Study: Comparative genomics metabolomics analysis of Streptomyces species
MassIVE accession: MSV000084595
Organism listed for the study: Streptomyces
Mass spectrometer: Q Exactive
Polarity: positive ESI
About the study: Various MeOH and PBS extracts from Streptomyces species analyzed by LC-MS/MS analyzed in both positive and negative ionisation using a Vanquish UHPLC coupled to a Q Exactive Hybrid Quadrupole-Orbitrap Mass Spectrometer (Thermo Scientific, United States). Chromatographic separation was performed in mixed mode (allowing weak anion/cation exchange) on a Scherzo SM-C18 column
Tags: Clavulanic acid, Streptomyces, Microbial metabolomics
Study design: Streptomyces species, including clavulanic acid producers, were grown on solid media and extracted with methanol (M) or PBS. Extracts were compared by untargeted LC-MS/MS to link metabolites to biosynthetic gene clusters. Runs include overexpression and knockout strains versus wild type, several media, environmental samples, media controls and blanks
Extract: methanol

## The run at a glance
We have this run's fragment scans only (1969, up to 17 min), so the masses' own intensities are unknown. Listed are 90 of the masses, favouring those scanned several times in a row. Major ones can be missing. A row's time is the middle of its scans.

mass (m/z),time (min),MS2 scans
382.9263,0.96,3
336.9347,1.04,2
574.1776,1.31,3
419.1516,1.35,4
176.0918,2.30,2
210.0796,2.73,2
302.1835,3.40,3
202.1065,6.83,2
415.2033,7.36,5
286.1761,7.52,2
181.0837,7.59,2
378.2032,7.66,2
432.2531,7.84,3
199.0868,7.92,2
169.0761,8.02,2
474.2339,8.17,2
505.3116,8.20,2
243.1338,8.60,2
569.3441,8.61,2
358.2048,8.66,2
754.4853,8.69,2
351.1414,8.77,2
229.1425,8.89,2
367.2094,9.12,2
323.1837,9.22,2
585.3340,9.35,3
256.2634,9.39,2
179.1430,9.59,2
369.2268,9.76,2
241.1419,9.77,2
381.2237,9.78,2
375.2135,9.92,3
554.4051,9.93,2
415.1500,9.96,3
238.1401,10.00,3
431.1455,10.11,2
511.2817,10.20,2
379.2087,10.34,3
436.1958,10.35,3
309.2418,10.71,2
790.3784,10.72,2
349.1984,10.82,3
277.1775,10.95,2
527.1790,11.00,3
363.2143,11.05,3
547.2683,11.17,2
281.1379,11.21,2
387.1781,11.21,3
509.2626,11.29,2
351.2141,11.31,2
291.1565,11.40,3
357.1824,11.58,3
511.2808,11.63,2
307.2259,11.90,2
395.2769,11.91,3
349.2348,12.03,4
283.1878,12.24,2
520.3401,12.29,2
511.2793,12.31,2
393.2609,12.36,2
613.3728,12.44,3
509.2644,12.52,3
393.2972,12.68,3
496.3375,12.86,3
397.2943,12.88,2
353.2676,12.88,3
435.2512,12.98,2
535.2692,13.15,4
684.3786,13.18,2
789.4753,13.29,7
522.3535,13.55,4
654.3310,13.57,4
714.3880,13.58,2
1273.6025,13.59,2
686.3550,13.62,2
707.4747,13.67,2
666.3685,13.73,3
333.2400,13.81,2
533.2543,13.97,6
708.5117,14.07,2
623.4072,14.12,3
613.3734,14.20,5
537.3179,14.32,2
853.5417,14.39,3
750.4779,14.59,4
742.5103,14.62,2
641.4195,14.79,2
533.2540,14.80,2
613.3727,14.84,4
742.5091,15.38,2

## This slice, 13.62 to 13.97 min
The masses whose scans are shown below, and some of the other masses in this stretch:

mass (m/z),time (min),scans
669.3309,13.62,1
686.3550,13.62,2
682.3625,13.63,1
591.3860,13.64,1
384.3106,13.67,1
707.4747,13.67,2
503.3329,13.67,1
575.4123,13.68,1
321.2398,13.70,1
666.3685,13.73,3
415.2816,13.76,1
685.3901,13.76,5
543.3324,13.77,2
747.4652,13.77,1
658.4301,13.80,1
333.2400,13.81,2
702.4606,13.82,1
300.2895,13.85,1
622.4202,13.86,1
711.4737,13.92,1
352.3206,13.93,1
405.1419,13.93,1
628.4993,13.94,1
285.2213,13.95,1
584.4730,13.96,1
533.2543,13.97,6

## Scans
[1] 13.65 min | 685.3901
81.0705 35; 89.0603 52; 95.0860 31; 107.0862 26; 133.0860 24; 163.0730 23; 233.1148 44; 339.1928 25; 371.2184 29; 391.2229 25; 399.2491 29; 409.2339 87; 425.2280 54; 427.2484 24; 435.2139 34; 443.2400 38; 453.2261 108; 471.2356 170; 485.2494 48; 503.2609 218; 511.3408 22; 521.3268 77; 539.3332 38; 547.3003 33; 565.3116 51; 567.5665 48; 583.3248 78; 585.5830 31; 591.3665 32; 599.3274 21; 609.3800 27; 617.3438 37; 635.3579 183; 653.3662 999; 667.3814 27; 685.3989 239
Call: Losses from the precursor: CH4O to 653.3662. Small ions: 89.0603 C4H9O2+.

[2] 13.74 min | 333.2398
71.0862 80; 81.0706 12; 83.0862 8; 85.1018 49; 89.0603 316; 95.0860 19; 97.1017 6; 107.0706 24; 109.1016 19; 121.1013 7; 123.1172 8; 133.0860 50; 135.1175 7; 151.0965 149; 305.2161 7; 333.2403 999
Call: A weak lead: FA 18:2;O methyl ester, C19H34O3, [M+Na]+. This ion alone may not settle the call.

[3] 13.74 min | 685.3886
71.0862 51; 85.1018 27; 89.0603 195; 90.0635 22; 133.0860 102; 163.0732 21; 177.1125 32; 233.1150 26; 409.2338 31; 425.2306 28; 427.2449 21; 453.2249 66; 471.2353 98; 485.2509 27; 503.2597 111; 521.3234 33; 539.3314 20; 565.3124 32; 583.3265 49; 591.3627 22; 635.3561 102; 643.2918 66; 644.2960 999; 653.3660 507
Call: Small ions: 133.0860 C6H13O3+, 89.0603 C4H9O2+. Possible markers: 89.0603 (polyethylene glycol unit).

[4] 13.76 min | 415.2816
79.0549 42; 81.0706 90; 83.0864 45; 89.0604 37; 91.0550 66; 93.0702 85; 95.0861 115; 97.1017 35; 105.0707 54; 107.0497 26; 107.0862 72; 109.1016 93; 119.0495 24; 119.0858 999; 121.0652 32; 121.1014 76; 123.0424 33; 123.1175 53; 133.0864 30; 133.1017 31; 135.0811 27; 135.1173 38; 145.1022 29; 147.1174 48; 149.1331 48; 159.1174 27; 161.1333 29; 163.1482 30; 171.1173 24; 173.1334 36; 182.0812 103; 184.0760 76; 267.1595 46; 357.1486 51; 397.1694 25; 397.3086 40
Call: Assigned ions: 119.0858 C9H11+, 109.1016 C8H13+, 95.0861 C7H11+. Likely formula C24H40O4 ([M+Na]+, ion C24H40NaO4+).
Candidates for C24H40O4 [M+Na]+, with the chance of each: 0.17 Deoxycholic acid, CC(CCC(=O)O)C1CCC2C3CCC4CC(O)CCC4(C)C3CC(O)C12C | 0.07 CC(CCC(=O)O)C1CCC2C3CCC4(O)CC(O)CCC4(C)C3CCC12C | 0.06 CC(CC(O)C(=O)O)C1CCC2C3CCC4CC(O)CCC4(C)C3CCC12C | 0.06 Hyodeoxycholic acid, CC(CCC(=O)O)C1CCC2C3CC(O)C4CC(O)CCC4(C)C3CCC12C | 0.05 ChenoDeoxyCholic acid, CC(CCC(=O)O)C1CCC2C3C(O)CC4CC(O)CCC4(C)C3CCC12C | 0.59 other

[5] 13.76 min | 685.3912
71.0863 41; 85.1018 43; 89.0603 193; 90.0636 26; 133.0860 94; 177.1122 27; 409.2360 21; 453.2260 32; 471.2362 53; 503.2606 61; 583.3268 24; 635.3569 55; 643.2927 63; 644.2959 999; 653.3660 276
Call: Losses from the precursor: CH4O to 653.3660. Small ions: 133.0860 C6H13O3+, 89.0603 C4H9O2+. Possible markers: 89.0603 (polyethylene glycol unit).

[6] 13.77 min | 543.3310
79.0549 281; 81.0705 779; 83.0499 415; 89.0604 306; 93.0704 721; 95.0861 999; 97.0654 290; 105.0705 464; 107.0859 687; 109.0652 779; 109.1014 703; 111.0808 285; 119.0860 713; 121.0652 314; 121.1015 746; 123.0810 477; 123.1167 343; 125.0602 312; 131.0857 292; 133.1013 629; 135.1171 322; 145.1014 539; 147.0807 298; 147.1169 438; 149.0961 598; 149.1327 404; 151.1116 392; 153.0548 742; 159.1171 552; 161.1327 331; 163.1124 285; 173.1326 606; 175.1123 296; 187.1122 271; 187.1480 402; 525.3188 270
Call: Fragments: 109.0652 C7H9O+, 95.0861 C7H11+, 81.0705 C6H9+. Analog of carbenoxolone (CC1(C(=O)O)CCC2(C)CCC3(C)C(=CC(=O)C4C5(C)CCC(OC(=O)CCC(=O)O)C(C)(C)C5CCC43C)C2C1); mass difference -28.0313, -C2H4. Ion C32H47O7+, neutral C32H46O7. The formula is firmer than the structure.

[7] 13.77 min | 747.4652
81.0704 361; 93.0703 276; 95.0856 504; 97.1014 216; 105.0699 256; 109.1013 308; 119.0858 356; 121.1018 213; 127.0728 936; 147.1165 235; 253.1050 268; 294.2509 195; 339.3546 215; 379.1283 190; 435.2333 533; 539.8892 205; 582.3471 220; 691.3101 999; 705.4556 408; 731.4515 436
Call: Losses from the precursor: C2H2O to 705.4556. Composition C40H68NaO11+; not identified further. This ion alone may not settle the call.

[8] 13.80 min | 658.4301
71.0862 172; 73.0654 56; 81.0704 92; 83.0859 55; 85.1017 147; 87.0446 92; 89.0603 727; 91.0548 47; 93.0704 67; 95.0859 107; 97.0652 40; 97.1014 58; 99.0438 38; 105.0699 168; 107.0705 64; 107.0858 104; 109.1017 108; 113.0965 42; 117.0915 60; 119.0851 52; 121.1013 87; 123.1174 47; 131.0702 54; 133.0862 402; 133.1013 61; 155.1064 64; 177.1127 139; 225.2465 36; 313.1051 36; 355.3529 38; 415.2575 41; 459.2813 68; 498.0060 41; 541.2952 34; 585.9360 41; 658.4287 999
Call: Small ions: 133.0862 C6H13O3+, 105.0699 C8H9+, 89.0603 C4H9O2+, 85.1017 C6H13+, 71.0862 C5H11+. Possible markers: 133.0862 (polyethylene glycol unit), 89.0603 (polyethylene glycol unit). Formula candidates: C38H60NO8+, score 0.16.

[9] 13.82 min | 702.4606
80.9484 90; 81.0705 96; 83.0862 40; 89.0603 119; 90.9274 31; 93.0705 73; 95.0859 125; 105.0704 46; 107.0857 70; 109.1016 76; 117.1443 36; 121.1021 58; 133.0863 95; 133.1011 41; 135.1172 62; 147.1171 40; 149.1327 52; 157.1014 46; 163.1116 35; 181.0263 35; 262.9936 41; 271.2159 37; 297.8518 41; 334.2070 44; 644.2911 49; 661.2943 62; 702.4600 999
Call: Best ion formula, uncertain: C42H66NNaO4P+. This ion alone may not settle the call.

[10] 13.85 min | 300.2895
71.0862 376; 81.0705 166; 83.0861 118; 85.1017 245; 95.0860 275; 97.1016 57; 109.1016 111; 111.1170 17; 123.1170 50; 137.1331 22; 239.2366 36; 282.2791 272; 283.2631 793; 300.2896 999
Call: Losses from the precursor: NH3 to 283.2631, H2O to 282.2791. Fragments: 283.2631 C18H35O2+, 282.2791 C18H36NO+, 95.0860 C7H11+, 71.0862 C5H11+. [M+H]+ of C18H37NO2; probably Palmitoylethanolamide, CCCCCCCCCCCCCCCC(=O)NCCO or a near isomer. Class: Organonitrogen compounds.

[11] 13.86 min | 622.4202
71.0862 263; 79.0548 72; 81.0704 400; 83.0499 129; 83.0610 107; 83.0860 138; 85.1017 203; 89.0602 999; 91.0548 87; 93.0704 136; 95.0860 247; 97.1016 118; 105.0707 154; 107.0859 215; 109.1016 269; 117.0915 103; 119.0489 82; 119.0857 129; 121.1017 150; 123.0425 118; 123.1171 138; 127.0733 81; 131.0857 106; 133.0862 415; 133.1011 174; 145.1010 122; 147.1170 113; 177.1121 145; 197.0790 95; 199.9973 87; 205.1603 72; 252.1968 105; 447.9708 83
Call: Small ions: 133.0862 C6H13O3+, 109.1016 C8H13+, 89.0602 C4H9O2+, 81.0704 C6H9+, 71.0862 C5H11+. Possible markers: 133.0862 (polyethylene glycol unit), 89.0602 (polyethylene glycol unit).

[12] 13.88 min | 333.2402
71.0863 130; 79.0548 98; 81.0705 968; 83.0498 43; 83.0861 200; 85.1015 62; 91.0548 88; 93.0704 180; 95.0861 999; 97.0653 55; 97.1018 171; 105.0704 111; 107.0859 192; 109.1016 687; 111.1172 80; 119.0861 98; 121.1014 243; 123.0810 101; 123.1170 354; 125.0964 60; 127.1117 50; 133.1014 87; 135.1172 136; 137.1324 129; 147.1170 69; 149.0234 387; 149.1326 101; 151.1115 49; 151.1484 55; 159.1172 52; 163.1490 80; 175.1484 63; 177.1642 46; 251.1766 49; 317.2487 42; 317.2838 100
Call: Composition C19H34NaO3+; not identified further. This ion alone may not settle the call.

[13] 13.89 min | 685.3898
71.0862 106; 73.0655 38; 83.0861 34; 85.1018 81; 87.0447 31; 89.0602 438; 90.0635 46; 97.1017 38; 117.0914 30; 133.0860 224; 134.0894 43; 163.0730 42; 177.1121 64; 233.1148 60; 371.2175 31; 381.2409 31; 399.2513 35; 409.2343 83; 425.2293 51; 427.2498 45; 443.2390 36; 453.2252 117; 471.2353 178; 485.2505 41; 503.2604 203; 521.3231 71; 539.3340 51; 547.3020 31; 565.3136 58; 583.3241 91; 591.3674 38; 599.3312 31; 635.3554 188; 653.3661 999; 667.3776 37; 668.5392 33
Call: Losses from the precursor: CH4O to 653.3661. Small ions: 133.0860 C6H13O3+, 89.0602 C4H9O2+, 85.1018 C6H13+, 71.0862 C5H11+. Possible markers: 133.0860 (polyethylene glycol unit), 89.0602 (polyethylene glycol unit). Formula candidates: C34H57N2O12+, score 0.28.

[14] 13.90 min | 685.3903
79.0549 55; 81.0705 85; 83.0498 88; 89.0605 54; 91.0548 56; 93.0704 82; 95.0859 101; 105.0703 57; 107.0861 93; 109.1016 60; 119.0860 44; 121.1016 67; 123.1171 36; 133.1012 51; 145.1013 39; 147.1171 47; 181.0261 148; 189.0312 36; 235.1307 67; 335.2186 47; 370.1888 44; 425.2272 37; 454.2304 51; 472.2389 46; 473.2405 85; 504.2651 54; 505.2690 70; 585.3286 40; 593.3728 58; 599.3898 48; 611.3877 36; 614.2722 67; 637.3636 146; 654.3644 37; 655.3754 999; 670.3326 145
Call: Best ion formula, uncertain: C37H58NaO10+. A better scan would help confirm this.

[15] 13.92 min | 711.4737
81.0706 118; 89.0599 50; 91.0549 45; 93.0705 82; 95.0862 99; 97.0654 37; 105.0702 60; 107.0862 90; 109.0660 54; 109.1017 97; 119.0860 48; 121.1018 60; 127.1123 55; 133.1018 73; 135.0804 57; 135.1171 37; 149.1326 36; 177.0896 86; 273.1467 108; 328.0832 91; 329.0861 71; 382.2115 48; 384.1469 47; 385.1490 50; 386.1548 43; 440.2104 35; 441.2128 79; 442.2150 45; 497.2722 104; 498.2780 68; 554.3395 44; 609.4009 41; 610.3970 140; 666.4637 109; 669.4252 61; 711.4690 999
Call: Small ions: 133.1018 C10H13+, 109.1017 C8H13+, 107.0862 C8H11+, 95.0862 C7H11+, 93.0705 C7H9+.

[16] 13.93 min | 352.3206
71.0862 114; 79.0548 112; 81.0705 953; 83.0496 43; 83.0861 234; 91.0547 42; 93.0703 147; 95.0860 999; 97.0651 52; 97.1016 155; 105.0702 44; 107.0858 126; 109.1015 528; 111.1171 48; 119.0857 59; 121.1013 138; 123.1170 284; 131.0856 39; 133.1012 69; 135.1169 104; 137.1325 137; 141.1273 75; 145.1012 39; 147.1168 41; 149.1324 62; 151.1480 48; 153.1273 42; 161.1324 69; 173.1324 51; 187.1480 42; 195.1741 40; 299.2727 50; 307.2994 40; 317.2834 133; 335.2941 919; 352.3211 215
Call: Losses from the precursor: NH3 to 335.2941, H2O + NH3 to 317.2834. A weak lead: FA 22:3, C22H38O2, [M+NH4]+.

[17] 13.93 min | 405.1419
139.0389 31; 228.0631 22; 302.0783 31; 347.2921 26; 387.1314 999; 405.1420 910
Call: Losses from the precursor: H2O to 387.1314. Likely formula C21H22N2O5 ([M+Na]+, ion C21H22N2NaO5+).

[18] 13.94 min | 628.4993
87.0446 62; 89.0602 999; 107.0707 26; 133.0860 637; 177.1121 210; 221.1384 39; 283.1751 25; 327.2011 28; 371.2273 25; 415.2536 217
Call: Fragment formulas: 133.0860 C6H13O3+, 89.0602 C4H9O2+. Likely formula C32H66O10 ([M+NH4]+, ion C32H70NO10+). Class: Organooxygen compounds.
Candidates for C32H66O10 [M+NH4]+, with the chance of each: 0.50 CCCCCCCCCCCCCCOCCOCCOCCOCCOCCOCCOCCOCCOCCO | 0.50 other

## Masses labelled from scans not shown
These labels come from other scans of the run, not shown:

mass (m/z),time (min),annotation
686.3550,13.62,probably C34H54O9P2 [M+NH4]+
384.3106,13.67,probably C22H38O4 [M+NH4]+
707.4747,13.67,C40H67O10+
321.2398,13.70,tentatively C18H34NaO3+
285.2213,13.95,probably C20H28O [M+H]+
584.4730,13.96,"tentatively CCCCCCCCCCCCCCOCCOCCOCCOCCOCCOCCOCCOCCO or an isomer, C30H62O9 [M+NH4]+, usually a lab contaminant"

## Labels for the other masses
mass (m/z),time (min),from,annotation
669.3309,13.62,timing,probably [M+H]+ of the molecule that gives 686.3550 (C34H54O9P2)
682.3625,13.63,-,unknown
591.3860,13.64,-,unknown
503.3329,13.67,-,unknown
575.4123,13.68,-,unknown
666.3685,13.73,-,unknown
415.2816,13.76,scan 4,probably C24H40O4 [M+Na]+
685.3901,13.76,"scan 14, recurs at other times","tentatively C37H58NaO10+ (perhaps background, or a peak's tail)"
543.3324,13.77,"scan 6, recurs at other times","C32H47O7+ (perhaps background, or a peak's tail)"
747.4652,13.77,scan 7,probably C40H68NaO11+
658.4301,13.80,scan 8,unknown
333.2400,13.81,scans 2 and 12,"tentatively FA 18:2;O methyl ester, C19H34O3 [M+Na]+"
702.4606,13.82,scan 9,tentatively C42H66NNaO4P+
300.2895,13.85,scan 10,"likely Palmitoylethanolamide or an isomer, C18H37NO2 [M+H]+"
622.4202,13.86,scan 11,unknown
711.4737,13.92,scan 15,unknown
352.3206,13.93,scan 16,"tentatively FA 22:3, C22H38O2 [M+NH4]+"
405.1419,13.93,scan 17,probably C21H22N2O5 [M+Na]+
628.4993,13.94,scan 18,"probably C32H66O10 [M+NH4]+, in a PEG-type series, so probably a contaminant"
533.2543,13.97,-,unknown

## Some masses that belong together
- At 13.62 min, 2 masses probably come from one molecule, C34H54O9P2: 686.3550 [M+NH4]+ and 669.3309 [M+H]+.